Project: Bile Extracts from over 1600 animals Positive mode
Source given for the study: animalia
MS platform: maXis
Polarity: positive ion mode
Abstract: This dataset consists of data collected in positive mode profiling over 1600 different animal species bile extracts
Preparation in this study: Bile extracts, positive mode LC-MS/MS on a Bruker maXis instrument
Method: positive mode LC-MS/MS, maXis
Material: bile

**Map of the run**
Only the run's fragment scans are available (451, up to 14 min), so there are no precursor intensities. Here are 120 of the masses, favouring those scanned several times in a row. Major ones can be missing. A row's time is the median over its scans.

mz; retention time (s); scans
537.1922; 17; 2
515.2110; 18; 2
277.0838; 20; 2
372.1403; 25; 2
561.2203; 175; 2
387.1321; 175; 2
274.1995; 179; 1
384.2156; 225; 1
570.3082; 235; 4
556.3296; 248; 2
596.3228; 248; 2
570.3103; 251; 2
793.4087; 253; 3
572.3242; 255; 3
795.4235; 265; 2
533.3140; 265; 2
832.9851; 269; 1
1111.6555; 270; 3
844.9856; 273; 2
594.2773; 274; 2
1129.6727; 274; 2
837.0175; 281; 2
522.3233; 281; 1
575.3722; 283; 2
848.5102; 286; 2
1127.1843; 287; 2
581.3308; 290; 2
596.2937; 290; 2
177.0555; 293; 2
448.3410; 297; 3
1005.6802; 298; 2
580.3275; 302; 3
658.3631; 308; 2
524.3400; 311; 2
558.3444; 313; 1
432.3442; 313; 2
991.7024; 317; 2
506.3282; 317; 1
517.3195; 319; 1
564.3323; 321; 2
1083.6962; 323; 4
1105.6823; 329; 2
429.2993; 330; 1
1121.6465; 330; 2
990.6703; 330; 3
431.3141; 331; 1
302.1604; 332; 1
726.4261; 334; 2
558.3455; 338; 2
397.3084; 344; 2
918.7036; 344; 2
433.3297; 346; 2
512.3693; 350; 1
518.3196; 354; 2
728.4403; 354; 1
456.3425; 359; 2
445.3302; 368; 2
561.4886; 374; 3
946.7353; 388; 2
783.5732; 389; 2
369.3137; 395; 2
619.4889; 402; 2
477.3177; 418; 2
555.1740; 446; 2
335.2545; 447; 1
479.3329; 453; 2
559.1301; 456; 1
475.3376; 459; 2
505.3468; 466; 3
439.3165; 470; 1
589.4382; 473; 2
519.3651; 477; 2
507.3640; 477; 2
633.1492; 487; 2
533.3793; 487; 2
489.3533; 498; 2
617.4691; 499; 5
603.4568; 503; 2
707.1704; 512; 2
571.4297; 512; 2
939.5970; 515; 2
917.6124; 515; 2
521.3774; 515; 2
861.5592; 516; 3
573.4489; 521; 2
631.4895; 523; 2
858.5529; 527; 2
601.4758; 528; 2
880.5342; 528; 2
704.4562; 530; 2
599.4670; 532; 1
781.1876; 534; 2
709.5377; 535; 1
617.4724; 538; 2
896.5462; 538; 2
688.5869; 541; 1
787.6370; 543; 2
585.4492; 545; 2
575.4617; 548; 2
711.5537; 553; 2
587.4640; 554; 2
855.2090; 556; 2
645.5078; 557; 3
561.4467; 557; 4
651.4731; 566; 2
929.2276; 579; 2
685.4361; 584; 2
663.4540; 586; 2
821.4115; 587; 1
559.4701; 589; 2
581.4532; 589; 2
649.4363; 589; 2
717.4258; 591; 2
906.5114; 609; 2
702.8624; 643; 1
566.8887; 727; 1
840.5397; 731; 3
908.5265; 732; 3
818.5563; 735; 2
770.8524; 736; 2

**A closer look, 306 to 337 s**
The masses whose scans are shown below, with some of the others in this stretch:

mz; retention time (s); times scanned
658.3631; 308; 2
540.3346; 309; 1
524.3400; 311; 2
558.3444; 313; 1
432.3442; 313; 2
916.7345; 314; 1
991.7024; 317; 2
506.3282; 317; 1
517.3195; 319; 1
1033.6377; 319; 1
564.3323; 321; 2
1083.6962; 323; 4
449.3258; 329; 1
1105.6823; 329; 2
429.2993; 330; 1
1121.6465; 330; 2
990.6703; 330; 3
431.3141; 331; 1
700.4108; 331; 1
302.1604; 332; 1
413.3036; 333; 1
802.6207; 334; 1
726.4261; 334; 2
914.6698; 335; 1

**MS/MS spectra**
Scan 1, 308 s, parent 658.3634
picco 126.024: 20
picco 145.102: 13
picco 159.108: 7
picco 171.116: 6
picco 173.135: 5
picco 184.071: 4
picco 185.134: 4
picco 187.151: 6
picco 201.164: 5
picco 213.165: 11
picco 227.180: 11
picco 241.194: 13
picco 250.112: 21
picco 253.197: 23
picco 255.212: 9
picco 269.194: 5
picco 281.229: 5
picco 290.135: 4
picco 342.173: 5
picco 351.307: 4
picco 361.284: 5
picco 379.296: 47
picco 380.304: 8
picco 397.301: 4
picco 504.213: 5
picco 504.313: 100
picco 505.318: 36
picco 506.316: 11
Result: Tentative composition C35H54NaO10+. What was isolated is the M+1 isotope of that ion.

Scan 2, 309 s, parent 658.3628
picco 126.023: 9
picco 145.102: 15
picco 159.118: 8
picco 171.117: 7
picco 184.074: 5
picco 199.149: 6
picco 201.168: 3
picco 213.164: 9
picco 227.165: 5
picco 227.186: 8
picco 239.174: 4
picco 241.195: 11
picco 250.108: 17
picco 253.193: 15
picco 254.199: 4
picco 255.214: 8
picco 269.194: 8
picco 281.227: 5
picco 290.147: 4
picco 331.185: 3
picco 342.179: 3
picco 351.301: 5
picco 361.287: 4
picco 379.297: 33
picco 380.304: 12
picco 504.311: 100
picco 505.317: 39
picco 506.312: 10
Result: Tentative composition C35H54NaO10+. What was isolated is the M+1 isotope of that ion.

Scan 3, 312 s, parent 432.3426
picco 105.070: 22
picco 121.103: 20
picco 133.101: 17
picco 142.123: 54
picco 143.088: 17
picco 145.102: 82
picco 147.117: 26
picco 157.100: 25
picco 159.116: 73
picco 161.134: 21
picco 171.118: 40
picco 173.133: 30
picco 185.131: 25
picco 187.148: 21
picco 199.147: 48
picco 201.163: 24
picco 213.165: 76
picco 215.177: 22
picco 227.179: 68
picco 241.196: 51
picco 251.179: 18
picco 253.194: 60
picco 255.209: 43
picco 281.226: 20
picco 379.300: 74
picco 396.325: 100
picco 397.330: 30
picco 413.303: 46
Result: Tentative composition C27H46NO3+. Likely class: Steroids and steroid derivatives.
Fragment ions:
396.325: C27H42NO+ (2 H2O lost)
379.300: C27H39O+ (2 H2O + NH3 lost)
255.209: C19H27+
241.196: C18H25+
227.179: C17H23+
213.165: C16H21+
201.163: C15H21+
199.147: C15H19+
187.148: C14H19+
185.131: C14H17+
173.133: C13H17+
171.118: C13H15+
161.134: C12H17+
159.116: C12H15+
157.100: C12H13+
147.117: C11H15+
145.102: C11H13+
142.123: C8H16NO+
133.101: C10H13+
105.070: C8H9+

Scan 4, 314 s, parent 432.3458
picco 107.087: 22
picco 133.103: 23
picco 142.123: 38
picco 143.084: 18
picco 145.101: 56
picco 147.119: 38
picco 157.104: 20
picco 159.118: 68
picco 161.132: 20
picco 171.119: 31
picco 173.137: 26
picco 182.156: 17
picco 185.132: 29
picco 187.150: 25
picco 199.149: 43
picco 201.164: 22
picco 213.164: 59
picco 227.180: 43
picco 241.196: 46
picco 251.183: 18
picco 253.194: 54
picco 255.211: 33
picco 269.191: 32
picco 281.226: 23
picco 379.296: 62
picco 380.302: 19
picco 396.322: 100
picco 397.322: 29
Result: Tentative composition C27H46NO3+. Likely class: Steroids and steroid derivatives.
Fragment ions:
379.296: C27H39O+ (2 H2O + NH3 lost)
255.211: C19H27+
241.196: C18H25+
227.180: C17H23+
213.164: C16H21+
201.164: C15H21+
199.149: C15H19+
185.132: C14H17+
182.156: C11H20NO+
171.119: C13H15+
161.132: C12H17+
159.118: C12H15+
145.101: C11H13+
143.084: C11H11+
142.123: C8H16NO+
133.103: C10H13+

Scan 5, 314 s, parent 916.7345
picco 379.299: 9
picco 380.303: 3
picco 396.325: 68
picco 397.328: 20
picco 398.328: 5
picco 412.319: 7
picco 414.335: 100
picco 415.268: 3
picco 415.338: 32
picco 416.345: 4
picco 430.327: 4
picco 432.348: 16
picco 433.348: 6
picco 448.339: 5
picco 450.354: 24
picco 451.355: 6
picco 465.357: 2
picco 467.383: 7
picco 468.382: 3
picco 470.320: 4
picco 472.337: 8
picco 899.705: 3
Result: Ion C54H98N3O8+, likely [2M+NH4]+ of C27H47NO4; structure open. Likely class: Steroids and steroid derivatives. Another ion of the same compound would help confirm this.
Fragment ions:
467.383: C27H51N2O4+
433.348: C31H45O+
432.348: C27H46NO3+

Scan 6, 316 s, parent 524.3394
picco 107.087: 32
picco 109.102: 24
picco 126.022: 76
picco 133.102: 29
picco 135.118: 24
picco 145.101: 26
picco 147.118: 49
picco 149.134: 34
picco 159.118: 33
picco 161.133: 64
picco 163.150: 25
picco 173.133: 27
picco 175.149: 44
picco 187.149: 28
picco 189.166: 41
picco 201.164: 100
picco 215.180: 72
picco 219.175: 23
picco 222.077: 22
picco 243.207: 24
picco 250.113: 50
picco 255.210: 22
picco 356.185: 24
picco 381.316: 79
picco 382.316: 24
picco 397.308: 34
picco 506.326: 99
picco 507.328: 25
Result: [M+H-H2O]+ of C29H51NO6S; a weak lead is 3alpha,7alpha-dihydroxy-5beta-cholestan-26-oyl taurine, CC(CCCC(C)C1CCC2C3C(O)CC4CC(O)CCC4(C)C3CCC12C)C(=O)NCCS(=O)(=O)O or something close to it. Likely class: Steroids and steroid derivatives.
Ranked candidates for C29H51NO6S [M+H-H2O]+:
3alpha,7alpha-dihydroxy-5beta-cholestan-26-oyl taurine, CC(CCCC(C)C1CCC2C3C(O)CC4CC(O)CCC4(C)C3CCC12C)C(=O)NCCS(=O)(=O)O, p=41%
other, p=59%
Fragment ions:
506.326: C29H48NO4S+ (H2O lost)
397.308: C27H41O2+
382.316: C23H44NOS+
255.210: C19H27+
250.113: C10H20NO4S+
222.077: C11H12NO4+
219.175: C15H23O+
215.180: C16H23+
201.164: C15H21+
189.166: C11H25S+
187.149: C14H19+
175.149: C13H19+
173.133: C13H17+
163.150: C12H19+
161.133: C12H17+
159.118: C12H15+
149.134: C11H17+
147.118: C11H15+
145.101: C11H13+
135.118: C10H15+
133.102: C10H13+
126.022: C2H8NO3S+
109.102: C8H13+
107.087: C8H11+

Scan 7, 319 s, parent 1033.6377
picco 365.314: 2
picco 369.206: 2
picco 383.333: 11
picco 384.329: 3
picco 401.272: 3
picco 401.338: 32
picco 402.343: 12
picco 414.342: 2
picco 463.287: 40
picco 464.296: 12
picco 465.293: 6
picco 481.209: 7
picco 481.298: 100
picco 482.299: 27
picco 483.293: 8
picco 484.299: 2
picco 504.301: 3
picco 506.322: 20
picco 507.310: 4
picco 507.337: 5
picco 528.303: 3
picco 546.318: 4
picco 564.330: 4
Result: Tentative composition C54H97O14S2+.
Fragment ions:
401.338: C27H45O2+

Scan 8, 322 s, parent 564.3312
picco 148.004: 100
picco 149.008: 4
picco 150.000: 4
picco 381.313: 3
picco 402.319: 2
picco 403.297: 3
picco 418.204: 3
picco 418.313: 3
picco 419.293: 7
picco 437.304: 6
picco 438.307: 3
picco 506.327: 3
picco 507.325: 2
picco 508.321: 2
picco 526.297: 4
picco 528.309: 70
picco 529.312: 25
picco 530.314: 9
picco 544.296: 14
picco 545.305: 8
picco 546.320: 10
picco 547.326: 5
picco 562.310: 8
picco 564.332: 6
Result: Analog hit: Taurodeoxycholic acid | CC(CCC(=O)NCCS(=O)(=O)O)C1CCC2C3CCC4CC(O)CCC4(C)C3CC(O)C12C | [M+Na]+ | delta +42.0470 | +C3H6. So [M+Na]+ of C29H51NO6S. The formula is firmer than the structure.
Fragment ions:
564.332: C29H51NNaO6S+ precursor
546.320: C29H49NNaO5S+ (H2O lost)

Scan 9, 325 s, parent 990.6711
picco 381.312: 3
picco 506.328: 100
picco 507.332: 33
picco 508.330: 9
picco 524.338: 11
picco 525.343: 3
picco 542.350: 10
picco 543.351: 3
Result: Tentative composition C56H93N3NaO10+. Another ion of the same compound would help confirm this.

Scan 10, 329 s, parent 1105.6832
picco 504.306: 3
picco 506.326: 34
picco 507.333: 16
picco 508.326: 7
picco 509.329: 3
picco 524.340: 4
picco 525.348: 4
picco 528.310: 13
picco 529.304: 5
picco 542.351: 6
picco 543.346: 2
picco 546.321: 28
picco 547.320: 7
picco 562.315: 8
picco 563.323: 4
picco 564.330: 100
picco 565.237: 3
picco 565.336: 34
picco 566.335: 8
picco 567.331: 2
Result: Tentative composition C58H102N2NaO12S2+. Some main peaks are unassigned, so the spectrum may be mixed.

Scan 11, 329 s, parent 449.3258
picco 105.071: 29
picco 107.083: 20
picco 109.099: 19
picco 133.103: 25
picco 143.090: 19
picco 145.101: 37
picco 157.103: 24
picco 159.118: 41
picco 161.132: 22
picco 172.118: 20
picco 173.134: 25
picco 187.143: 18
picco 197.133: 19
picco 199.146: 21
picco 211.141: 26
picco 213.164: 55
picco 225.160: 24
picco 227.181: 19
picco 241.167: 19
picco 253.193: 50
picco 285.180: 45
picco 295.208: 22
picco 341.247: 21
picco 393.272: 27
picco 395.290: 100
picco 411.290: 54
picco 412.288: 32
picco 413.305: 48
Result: Composition C27H45O5+; not identified further. Some main peaks are unassigned, so the spectrum may be mixed.

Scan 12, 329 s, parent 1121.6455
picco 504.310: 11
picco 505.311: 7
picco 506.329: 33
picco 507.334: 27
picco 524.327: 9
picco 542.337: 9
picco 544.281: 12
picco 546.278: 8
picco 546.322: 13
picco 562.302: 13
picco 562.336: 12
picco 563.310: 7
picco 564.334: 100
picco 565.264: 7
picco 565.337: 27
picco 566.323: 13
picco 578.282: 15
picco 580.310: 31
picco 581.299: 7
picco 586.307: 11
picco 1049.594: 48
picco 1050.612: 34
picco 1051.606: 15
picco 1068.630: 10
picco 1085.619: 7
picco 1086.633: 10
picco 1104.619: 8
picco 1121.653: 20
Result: Tentative composition C58H102KN2O12S2+. Another ion of the same compound would help confirm this. Some main peaks are unassigned, so the spectrum may be mixed.

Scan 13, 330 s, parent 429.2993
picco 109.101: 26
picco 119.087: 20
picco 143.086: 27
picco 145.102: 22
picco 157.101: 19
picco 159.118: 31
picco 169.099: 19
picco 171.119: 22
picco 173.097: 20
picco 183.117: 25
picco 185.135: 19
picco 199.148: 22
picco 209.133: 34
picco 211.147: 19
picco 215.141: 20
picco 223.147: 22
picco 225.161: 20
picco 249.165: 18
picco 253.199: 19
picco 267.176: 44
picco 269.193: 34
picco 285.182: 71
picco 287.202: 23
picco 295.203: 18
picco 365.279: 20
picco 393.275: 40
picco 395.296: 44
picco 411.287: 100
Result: Composition C27H41O4+; not identified further.
Fragment ions:
411.287: C27H39O3+ (H2O lost)
393.275: C27H37O2+ (2 H2O lost)
287.202: C19H27O2+
267.176: C19H23O+
223.147: C17H19+
211.147: C16H19+
209.133: C16H17+
199.148: C15H19+
183.117: C14H15+
173.097: C12H13O+
171.119: C13H15+
159.118: C12H15+
157.101: C12H13+
145.102: C11H13+
143.086: C11H11+
119.087: C9H11+
109.101: C8H13+

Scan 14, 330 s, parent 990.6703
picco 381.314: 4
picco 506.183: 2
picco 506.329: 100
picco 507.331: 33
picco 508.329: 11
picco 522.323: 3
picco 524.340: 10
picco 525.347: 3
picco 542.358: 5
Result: Tentative composition C56H93N3NaO10+. Another ion of the same compound would help confirm this.

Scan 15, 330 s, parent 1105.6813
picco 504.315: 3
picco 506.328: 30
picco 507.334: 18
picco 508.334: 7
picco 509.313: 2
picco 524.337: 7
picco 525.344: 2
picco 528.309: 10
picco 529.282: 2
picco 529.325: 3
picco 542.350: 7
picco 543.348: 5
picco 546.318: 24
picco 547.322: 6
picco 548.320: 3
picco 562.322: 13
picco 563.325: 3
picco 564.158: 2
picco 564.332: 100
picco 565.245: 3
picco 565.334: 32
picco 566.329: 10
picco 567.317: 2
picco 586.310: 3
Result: Tentative composition C58H102N2NaO12S2+. Some main peaks are unassigned, so the spectrum may be mixed.

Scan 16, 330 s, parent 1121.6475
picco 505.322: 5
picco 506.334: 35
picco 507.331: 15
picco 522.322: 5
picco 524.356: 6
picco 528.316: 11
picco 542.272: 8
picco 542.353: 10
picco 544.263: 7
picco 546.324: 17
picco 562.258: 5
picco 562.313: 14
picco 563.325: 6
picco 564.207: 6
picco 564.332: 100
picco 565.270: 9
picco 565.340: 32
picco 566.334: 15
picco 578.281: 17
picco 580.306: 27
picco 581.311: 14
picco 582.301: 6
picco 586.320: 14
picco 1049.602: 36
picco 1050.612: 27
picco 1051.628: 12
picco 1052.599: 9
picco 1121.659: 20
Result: Tentative composition C58H102KN2O12S2+. Another ion of the same compound would help confirm this. Some main peaks are unassigned, so the spectrum may be mixed.

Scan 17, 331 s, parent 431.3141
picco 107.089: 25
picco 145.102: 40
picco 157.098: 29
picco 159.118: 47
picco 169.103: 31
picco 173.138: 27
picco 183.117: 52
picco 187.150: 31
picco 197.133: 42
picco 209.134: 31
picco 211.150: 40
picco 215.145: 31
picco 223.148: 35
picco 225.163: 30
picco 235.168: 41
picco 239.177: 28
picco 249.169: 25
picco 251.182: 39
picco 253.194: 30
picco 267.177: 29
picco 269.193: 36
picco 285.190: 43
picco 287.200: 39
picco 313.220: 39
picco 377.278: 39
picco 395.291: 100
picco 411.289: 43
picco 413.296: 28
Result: Composition C27H43O4+; not identified further.

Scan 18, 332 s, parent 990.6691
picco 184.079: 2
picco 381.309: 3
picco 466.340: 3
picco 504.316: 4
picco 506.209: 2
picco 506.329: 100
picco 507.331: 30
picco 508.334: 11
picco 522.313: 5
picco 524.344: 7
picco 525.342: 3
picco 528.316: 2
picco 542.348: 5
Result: Tentative composition C56H93N3NaO10+. Another ion of the same compound would help confirm this.

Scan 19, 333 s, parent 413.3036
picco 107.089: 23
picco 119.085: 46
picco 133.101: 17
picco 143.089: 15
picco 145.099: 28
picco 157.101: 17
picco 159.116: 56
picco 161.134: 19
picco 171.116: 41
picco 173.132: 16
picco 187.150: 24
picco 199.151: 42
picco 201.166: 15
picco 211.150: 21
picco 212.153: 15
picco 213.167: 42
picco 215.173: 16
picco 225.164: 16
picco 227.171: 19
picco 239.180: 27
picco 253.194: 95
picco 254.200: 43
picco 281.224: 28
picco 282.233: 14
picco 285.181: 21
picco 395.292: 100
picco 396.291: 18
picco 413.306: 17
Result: Composition C27H41O3+; not identified further. Likely class: Steroids and steroid derivatives.
Fragment ions:
413.306: C27H41O3+ precursor
395.292: C27H39O2+ (H2O lost)
253.194: C19H25+
239.180: C18H23+
225.164: C17H21+
211.150: C16H19+
173.132: C13H17+
171.116: C13H15+
161.134: C12H17+
159.116: C12H15+
157.101: C12H13+
133.101: C10H13+
119.085: C9H11+

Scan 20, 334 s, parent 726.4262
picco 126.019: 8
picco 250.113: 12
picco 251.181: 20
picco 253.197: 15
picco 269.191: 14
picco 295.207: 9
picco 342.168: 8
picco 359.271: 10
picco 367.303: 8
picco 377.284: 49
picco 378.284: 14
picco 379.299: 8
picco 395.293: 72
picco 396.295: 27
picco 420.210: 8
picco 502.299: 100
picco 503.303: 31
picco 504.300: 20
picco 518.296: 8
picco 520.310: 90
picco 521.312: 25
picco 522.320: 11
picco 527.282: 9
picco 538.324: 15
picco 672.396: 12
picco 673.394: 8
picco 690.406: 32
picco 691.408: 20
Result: Precursor loses 2 H2O to 690.406, 3 H2O to 672.396. Fragments with one fitting formula: 126.019 C5H4NO3+. No confident formula. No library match.

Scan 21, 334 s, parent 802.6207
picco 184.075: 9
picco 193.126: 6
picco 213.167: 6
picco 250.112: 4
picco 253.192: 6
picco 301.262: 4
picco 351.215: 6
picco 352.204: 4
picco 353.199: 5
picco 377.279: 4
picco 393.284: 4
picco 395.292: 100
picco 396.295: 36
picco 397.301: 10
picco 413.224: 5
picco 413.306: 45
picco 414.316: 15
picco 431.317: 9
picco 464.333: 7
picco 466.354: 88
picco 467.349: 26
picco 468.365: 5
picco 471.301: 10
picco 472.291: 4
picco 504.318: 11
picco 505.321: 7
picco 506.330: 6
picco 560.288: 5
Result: [2M+NH4]+ of C24H40O4; probably Deoxycholic acid, CC(CCC(=O)O)C1CCC2C3CCC4CC(O)CCC4(C)C3CC(O)C12C or a near isomer. Likely class: Steroids and steroid derivatives. Another ion of the same compound would help confirm this.
Fragment ions:
472.291: C24H42NO8+
468.365: C27H50NO5+
467.349: C31H47O3+
466.354: C27H48NO5+
431.317: C27H43O4+
414.316: C30H40N+
413.306: C27H41O3+
395.292: C27H39O2+
393.284: C20H41O7+
351.215: C20H31O5+
184.075: C12H10NO+

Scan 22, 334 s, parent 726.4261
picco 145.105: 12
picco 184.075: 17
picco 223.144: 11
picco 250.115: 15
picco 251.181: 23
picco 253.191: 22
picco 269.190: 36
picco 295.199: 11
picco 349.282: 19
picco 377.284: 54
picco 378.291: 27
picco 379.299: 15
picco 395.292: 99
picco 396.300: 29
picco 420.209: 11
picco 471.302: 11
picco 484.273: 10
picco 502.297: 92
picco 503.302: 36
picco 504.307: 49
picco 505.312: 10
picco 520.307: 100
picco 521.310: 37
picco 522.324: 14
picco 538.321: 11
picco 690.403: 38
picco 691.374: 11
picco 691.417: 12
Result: Precursor loses 2 H2O to 690.403. Formula candidates: C47H56N3O4+, score 0.41. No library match.

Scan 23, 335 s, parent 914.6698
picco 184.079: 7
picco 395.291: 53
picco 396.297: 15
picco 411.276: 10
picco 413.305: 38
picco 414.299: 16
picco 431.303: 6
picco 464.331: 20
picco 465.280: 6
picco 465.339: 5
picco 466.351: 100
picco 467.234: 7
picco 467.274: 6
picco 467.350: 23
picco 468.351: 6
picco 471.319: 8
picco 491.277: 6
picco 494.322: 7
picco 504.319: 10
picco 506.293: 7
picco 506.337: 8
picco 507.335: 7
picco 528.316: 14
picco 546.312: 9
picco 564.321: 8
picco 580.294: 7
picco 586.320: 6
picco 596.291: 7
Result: Ion C54H92NO10+, likely [2M+NH4]+ of C27H44O5; structure open. Likely class: Steroids and steroid derivatives. Another ion of the same compound would help confirm this.
Fragment ions:
564.321: C30H46NO9+
546.312: C30H44NO8+
528.316: C27H46NO9+
506.293: C24H44NO10+
504.319: C25H46NO9+
467.350: C31H47O3+
467.274: C36H35+
467.234: C35H31O+
465.280: C33H37O2+
464.331: C34H42N+
431.303: C23H43O7+
414.299: C26H40NO3+
413.305: C27H41O3+
411.276: C23H39O6+
395.291: C27H39O2+

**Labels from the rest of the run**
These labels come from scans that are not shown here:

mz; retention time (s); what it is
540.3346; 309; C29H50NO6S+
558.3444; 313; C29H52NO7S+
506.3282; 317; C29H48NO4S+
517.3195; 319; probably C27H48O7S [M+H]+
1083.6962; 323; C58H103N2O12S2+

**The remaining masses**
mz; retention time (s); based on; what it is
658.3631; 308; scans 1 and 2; perhaps an isotope peak of C35H54NaO10+
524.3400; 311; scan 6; tentatively 3alpha,7alpha-dihydroxy-5beta-cholestan-26-oyl taurine or an isomer, C29H51NO6S [M+H-H2O]+
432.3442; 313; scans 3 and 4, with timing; probably [M+H-H2O]+ of the molecule that gives 916.7345 (C27H47NO4)
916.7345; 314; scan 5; probably C27H47NO4 [2M+NH4]+
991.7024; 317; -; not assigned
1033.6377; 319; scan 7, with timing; probably [2M+H]+ of the molecule that gives 517.3195 (C27H48O7S)
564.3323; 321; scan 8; probably C29H51NO6S [M+Na]+
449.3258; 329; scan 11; probably C27H45O5+ (the spectrum may be mixed)
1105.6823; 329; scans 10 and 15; tentatively C58H102N2NaO12S2+ (the spectrum may be mixed)
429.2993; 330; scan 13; C27H41O4+
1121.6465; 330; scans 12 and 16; tentatively C58H102KN2O12S2+ (the spectrum may be mixed)
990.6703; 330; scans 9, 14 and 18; tentatively C56H93N3NaO10+
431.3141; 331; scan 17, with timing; probably [M+H-H2O]+ of the molecule that gives 914.6698 (C27H44O5)
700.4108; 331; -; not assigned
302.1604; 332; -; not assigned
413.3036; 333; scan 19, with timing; probably [M+H-2H2O]+ of the molecule that gives 914.6698 (C27H44O5)
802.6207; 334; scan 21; likely Deoxycholic acid or an isomer, C24H40O4 [2M+NH4]+
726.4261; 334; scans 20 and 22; not assigned
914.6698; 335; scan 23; probably C27H44O5 [2M+NH4]+

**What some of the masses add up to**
- At 314 s, 2 masses probably come from one molecule, C27H47NO4: 916.7345 [2M+NH4]+ and 432.3442 [M+H-H2O]+.
- At 319 s, 2 masses probably come from one molecule, C27H48O7S: 517.3195 [M+H]+ and 1033.6377 [2M+H]+.
- At 335 s, 3 masses probably come from one molecule, C27H44O5: 914.6698 [2M+NH4]+, 431.3141 [M+H-H2O]+ and 413.3036 [M+H-2H2O]+.